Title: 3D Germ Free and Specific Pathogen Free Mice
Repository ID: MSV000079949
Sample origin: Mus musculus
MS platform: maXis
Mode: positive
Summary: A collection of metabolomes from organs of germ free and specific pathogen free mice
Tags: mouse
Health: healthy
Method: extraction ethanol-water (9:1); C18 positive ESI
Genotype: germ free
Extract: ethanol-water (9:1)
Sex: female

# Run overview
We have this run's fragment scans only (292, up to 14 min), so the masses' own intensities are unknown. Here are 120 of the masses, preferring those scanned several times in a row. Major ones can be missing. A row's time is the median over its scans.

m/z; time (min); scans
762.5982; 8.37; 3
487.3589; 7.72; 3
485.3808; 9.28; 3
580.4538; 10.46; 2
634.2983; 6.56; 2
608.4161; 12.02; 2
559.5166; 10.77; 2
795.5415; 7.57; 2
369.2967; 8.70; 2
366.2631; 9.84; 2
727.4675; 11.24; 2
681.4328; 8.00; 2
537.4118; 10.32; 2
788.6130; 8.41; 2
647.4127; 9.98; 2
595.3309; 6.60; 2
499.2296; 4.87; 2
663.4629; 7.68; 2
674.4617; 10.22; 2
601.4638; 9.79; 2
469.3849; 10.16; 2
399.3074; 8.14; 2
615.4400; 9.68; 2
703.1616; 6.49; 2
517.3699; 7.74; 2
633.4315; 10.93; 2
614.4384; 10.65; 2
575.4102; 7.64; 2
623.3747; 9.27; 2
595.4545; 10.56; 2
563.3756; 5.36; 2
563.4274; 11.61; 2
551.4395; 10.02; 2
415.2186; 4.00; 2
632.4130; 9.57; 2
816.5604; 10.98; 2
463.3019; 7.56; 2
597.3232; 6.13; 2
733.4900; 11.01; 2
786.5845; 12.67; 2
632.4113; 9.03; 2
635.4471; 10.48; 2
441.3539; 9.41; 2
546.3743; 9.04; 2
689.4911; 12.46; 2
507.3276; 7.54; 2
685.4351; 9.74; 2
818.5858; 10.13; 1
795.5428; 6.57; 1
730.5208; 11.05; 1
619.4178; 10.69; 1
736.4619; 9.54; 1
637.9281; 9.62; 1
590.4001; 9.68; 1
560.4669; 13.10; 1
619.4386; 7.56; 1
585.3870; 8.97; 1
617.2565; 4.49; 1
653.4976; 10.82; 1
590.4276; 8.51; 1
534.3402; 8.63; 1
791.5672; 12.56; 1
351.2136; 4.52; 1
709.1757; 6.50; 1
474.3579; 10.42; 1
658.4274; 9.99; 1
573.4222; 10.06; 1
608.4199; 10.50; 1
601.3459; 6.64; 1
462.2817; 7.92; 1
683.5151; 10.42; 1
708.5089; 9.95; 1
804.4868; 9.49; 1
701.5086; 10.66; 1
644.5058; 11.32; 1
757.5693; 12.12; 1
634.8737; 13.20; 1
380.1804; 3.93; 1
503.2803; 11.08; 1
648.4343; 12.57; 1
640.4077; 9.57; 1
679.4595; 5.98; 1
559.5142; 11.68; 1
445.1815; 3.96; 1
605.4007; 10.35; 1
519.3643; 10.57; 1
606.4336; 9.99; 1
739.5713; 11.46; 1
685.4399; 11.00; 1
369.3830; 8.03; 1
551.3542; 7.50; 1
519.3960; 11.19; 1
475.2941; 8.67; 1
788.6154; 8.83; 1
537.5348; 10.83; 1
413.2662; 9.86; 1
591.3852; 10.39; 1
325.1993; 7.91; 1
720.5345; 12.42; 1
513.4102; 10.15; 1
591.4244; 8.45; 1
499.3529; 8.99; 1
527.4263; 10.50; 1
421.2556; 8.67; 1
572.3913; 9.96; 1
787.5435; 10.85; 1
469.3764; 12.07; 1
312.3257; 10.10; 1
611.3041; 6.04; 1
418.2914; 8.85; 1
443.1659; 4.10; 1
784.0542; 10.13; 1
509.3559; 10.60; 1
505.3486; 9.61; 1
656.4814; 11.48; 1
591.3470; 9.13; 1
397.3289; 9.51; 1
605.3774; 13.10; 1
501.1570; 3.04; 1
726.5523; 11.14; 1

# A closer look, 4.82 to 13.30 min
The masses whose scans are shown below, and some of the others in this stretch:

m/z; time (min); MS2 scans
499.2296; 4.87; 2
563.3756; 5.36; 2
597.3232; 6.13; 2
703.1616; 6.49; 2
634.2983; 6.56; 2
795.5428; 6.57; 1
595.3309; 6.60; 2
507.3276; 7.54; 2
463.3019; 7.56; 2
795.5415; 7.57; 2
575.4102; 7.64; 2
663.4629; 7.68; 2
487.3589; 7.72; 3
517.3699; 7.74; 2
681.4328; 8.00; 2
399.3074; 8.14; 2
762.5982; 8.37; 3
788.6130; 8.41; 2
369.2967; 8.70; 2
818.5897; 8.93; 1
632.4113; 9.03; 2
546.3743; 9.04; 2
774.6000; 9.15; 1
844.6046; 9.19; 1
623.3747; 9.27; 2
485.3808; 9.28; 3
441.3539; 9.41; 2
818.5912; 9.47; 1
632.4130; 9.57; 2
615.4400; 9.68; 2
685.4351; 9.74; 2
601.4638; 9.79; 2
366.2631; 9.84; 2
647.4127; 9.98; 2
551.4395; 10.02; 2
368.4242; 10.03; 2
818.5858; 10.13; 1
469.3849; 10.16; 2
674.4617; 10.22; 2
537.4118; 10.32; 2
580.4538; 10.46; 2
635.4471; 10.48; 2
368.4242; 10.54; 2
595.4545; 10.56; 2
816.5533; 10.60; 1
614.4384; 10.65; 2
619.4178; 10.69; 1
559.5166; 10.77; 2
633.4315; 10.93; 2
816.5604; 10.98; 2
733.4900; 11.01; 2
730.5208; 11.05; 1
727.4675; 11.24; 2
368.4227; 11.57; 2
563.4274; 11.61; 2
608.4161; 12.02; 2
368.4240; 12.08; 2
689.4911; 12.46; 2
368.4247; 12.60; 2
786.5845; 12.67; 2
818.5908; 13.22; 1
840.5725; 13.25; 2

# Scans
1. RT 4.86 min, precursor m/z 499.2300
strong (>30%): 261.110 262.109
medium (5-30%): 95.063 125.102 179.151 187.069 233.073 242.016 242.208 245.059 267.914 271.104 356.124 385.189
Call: Tentative composition C26H36NaO8+. This scan alone may not settle the call. Confidence 0.75.
Assigned peaks: m/z 245.059 C17H9O2+ | m/z 261.110 C13H18NaO4+

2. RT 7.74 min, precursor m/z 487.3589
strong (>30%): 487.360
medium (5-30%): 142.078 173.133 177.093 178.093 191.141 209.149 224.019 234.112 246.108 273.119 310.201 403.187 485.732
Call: Low-mass fragments fit 173.133 C13H17+. No formula scored well. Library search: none.

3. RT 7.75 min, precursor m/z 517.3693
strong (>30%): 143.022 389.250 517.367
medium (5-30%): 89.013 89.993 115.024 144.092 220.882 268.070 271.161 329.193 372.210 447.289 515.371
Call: No formula scored well. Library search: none.

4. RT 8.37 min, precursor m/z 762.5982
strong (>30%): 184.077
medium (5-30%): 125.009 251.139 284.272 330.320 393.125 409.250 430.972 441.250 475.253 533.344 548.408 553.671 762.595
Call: Tentative composition C42H85NO8P+.

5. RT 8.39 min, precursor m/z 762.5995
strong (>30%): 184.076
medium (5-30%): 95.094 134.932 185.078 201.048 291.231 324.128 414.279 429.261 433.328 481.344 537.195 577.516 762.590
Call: Likely the lipid PC 34:0 (C42H84NO8P, [M+H]+). Confidence 0.74.
Assigned peaks: m/z 184.076 C12H10NO+ | m/z 291.231 C19H31O2+ | m/z 429.261 C19H42O8P+ | m/z 577.516 C37H69O4+

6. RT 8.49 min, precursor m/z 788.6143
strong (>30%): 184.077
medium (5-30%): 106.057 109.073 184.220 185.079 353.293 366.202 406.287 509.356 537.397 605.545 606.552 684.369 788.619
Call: Likely the lipid PC 36:1 (C44H86NO8P, [M+H]+). Confidence 0.74.
Assigned peaks: m/z 184.077 C12H10NO+ | m/z 366.202 C16H33NO6P+ | m/z 788.619 C44H87NO8P+ precursor

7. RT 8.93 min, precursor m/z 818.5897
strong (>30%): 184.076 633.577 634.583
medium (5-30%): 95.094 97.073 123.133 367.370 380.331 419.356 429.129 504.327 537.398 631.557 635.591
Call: Lipid: PS 38:1 (C44H84NO10P, [M+H]+).
Assigned peaks: m/z 380.331 C27H42N+ | m/z 419.356 C30H45N+• | m/z 504.327 C22H51NO9P+

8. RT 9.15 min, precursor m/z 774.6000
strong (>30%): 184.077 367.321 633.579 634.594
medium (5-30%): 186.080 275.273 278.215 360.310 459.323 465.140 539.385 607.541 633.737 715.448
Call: Tentative composition C43H85NO8P+. Confidence 0.81. Class: Glycerophospholipids.
Assigned peaks: m/z 275.273 C20H35+ | m/z 360.310 C20H42NO4+ | m/z 367.321 C23H43O3+ | m/z 459.323 C25H48O5P+ | m/z 633.579 C41H77O4+ | m/z 634.594 C37H81NO4P+

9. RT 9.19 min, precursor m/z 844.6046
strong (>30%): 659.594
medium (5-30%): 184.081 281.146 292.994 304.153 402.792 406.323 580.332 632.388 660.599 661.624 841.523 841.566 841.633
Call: phosphatidylserine; PS 40:2; C46H86NO10P; [M+H]+.
Assigned peaks: m/z 184.081 C5H14NO6+ | m/z 659.594 C43H79O4+

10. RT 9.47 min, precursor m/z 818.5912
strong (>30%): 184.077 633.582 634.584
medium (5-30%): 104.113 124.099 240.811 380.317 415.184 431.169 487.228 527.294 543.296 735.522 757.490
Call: PS 38:1, C44H84NO10P, [M+H]+; phosphatidylserine by its class-specific fragments.
Assigned peaks: m/z 380.317 C23H42NO3+ | m/z 633.582 C41H77O4+ | m/z 735.522 C42H74NO7P+•

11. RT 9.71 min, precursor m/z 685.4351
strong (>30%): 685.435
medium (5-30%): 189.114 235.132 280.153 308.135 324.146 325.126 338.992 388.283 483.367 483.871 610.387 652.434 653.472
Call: The ion is C42H63NaO4P+. Another ion of the same compound would help confirm this.

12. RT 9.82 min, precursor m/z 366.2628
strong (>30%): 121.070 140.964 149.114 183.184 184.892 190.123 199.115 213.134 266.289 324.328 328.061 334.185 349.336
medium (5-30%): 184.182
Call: The ion is C21H36NO4+. This scan alone may not settle the call. Much of the strong signal is not assigned to this ion.

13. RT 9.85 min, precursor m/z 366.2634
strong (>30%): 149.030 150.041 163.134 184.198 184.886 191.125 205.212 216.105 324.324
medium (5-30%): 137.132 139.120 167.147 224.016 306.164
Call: The ion is C21H36NO4+. This scan alone may not settle the call. Much of the strong signal is not assigned to this ion.

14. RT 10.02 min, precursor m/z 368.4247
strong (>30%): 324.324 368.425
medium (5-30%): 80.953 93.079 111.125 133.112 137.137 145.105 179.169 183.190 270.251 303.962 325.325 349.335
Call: Tentative composition C25H54N+. This scan alone may not settle the call.

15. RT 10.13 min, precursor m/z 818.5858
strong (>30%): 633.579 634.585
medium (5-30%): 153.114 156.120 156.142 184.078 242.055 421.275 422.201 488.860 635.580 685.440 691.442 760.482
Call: Lipid: PS 38:1 (C44H84NO10P, [M+H]+).
Assigned peaks: m/z 421.275 C28H37O3+ | m/z 633.579 C41H77O4+ | m/z 691.442 C35H66NO10P+•

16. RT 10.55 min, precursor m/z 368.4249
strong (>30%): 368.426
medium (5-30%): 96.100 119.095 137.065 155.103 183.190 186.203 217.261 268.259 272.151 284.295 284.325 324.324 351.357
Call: Tentative composition C25H54N+.

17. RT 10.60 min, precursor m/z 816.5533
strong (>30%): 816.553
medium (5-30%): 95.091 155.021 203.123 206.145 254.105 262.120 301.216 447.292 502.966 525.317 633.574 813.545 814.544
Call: Tentative composition C47H79NO8P+.

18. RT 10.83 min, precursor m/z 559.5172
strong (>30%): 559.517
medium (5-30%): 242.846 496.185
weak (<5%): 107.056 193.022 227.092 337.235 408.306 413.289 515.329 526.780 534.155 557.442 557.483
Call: Tentative composition C34H68N2NaO2+. Another ion of the same compound would help confirm this.

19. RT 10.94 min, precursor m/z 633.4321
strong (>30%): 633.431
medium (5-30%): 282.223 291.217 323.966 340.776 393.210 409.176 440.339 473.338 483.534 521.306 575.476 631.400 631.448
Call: Tentative composition C35H62NaO8+. This scan alone may not settle the call.

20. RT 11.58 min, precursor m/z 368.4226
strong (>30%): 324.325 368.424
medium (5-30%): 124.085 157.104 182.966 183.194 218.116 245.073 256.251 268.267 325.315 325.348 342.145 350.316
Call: Tentative composition C25H54N+. This scan alone may not settle the call.

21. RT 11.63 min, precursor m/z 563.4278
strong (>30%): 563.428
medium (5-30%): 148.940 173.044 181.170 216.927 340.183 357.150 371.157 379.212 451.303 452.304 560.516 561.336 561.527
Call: Tentative composition C32H60NaO6+.

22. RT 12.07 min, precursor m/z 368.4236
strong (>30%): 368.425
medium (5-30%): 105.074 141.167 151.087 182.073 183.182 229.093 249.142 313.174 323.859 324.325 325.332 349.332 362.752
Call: Tentative composition C25H54N+. This scan alone may not settle the call.

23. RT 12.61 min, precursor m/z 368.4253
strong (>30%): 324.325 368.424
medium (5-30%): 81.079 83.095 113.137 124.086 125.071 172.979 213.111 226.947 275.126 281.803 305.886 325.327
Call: Tentative composition C25H54N+. This scan alone may not settle the call.

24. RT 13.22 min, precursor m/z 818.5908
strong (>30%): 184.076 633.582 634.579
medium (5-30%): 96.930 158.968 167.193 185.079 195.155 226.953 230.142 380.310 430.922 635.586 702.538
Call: phosphatidylserine; PS 38:1; C44H84NO10P; [M+H]+.
Assigned peaks: m/z 184.076 C12H10NO+ | m/z 633.582 C41H77O4+ | m/z 634.579 C40H76NO4+ | m/z 702.538 C43H75O5P+•

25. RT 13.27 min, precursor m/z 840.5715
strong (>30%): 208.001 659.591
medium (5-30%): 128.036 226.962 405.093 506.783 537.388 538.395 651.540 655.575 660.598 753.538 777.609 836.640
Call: Comes out with scan 24, and together they fit one molecule, C44H84NO10P, as [M+H]+ there and [M+Na]+ here. A weak lead: PS 38:1, C44H84NO10P, [M+Na]+. Confidence 0.57.
Assigned peaks: m/z 537.388 C28H58O7P+ | m/z 753.538 C41H79NaO8P+ loss of C3H5NO2

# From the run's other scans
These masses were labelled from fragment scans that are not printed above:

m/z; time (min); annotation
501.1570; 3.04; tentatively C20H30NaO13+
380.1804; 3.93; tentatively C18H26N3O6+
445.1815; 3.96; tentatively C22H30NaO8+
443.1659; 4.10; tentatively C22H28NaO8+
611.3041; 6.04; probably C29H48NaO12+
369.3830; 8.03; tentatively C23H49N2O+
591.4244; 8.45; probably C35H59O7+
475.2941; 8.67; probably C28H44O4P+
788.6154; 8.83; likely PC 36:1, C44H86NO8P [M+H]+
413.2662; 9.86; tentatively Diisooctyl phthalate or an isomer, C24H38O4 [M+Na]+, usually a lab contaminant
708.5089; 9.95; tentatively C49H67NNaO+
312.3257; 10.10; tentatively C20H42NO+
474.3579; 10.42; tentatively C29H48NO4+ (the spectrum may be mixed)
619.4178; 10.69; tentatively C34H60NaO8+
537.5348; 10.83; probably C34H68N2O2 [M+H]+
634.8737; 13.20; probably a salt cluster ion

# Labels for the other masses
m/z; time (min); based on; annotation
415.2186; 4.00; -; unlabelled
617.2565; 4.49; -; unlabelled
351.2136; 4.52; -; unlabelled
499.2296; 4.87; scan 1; tentatively C26H36NaO8+
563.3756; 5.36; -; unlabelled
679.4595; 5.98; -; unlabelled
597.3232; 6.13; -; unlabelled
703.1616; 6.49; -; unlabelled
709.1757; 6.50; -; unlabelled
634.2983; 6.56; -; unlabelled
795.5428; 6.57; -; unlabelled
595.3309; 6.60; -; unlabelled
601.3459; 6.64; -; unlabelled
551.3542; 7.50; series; likely a PEG-type polymer or detergent, in a series 44.026 Da apart in neutral mass
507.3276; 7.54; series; likely a PEG-type polymer or detergent, in a series 44.026 Da apart in neutral mass
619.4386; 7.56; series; likely a PEG-type polymer or detergent, in a series 44.026 Da apart in neutral mass
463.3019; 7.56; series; likely a PEG-type polymer or detergent, in a series 44.026 Da apart in neutral mass
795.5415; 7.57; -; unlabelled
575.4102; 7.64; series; likely a PEG-type polymer or detergent, in a series 44.026 Da apart in neutral mass
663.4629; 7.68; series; likely a PEG-type polymer or detergent, in a series 44.026 Da apart in neutral mass
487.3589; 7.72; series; likely a PEG-type polymer or detergent, in a series 44.026 Da apart in neutral mass
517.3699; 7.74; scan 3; unlabelled
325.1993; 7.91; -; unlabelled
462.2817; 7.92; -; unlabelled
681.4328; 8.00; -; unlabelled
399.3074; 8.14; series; likely a PEG-type polymer or detergent, in a series 44.026 Da apart in neutral mass
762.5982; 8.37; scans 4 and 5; likely PC 34:0, C42H84NO8P [M+H]+
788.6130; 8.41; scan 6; likely PC 36:1, C44H86NO8P [M+H]+
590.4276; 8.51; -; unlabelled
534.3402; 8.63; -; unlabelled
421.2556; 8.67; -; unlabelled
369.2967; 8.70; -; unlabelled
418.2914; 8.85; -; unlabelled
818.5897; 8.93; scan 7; PS 38:1, C44H84NO10P [M+H]+
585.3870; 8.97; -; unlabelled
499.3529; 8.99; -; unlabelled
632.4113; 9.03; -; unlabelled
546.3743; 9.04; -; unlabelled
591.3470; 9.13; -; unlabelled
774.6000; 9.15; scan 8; tentatively C43H85NO8P+
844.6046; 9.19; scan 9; PS 40:2, C46H86NO10P [M+H]+
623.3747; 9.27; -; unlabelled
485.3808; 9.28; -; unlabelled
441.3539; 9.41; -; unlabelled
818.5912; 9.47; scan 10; PS 38:1, C44H84NO10P [M+H]+
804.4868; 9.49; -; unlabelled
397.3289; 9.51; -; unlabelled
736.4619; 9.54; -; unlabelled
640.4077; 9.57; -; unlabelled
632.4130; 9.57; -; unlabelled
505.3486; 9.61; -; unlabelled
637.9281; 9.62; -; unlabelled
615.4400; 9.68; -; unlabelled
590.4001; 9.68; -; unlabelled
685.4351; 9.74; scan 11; probably C42H63NaO4P+
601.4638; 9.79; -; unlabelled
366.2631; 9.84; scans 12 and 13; probably C21H36NO4+ (the spectrum may be mixed)
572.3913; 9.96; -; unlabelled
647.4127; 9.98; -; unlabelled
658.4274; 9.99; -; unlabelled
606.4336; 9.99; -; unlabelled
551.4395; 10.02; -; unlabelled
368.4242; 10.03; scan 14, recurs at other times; tentatively C25H54N+ (perhaps background, or a peak's tail)
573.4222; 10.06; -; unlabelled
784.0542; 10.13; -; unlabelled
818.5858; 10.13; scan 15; PS 38:1, C44H84NO10P [M+H]+
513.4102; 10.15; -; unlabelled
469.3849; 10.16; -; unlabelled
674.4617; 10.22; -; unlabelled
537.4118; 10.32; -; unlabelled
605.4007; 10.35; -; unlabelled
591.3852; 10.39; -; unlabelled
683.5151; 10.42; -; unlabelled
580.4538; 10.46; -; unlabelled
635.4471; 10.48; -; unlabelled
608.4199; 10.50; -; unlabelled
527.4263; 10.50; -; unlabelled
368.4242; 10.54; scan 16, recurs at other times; tentatively C25H54N+ (perhaps background, or a peak's tail)
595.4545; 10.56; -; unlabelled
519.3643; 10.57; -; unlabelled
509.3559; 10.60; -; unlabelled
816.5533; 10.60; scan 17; tentatively C47H79NO8P+
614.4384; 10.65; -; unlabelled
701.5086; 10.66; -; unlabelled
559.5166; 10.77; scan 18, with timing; probably [M+Na]+ of the molecule that gives 537.5348 (C34H68N2O2)
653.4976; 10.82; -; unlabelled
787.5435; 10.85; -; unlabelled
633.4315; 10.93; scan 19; tentatively C35H62NaO8+
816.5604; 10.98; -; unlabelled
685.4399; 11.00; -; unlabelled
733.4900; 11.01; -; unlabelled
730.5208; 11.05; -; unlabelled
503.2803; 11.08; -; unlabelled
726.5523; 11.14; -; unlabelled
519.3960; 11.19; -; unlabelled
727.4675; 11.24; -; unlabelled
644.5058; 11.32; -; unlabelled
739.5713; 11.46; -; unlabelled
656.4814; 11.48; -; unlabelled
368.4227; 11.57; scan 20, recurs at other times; tentatively C25H54N+ (perhaps background, or a peak's tail)
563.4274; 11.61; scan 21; tentatively C32H60NaO6+
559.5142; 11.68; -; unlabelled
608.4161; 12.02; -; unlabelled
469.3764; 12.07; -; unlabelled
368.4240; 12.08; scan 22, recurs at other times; tentatively C25H54N+ (perhaps background, or a peak's tail)
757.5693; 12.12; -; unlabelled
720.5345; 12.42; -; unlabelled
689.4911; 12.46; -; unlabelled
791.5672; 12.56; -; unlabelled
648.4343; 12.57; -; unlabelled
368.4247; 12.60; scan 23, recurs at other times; tentatively C25H54N+ (perhaps background, or a peak's tail)
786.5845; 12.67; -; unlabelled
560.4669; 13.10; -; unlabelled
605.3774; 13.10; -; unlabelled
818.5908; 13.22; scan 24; PS 38:1, C44H84NO10P [M+H]+
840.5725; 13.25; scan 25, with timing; probably [M+Na]+ of the molecule that gives 818.5908 (PS 38:1)

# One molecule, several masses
- At 10.83 min, 2 masses probably come from one molecule, C34H68N2O2: 537.5348 [M+H]+ and 559.5166 [M+Na]+.
- At 13.22 min, 2 masses probably come from one molecule, PS 38:1 (C44H84NO10P): 818.5908 [M+H]+ and 840.5725 [M+Na]+.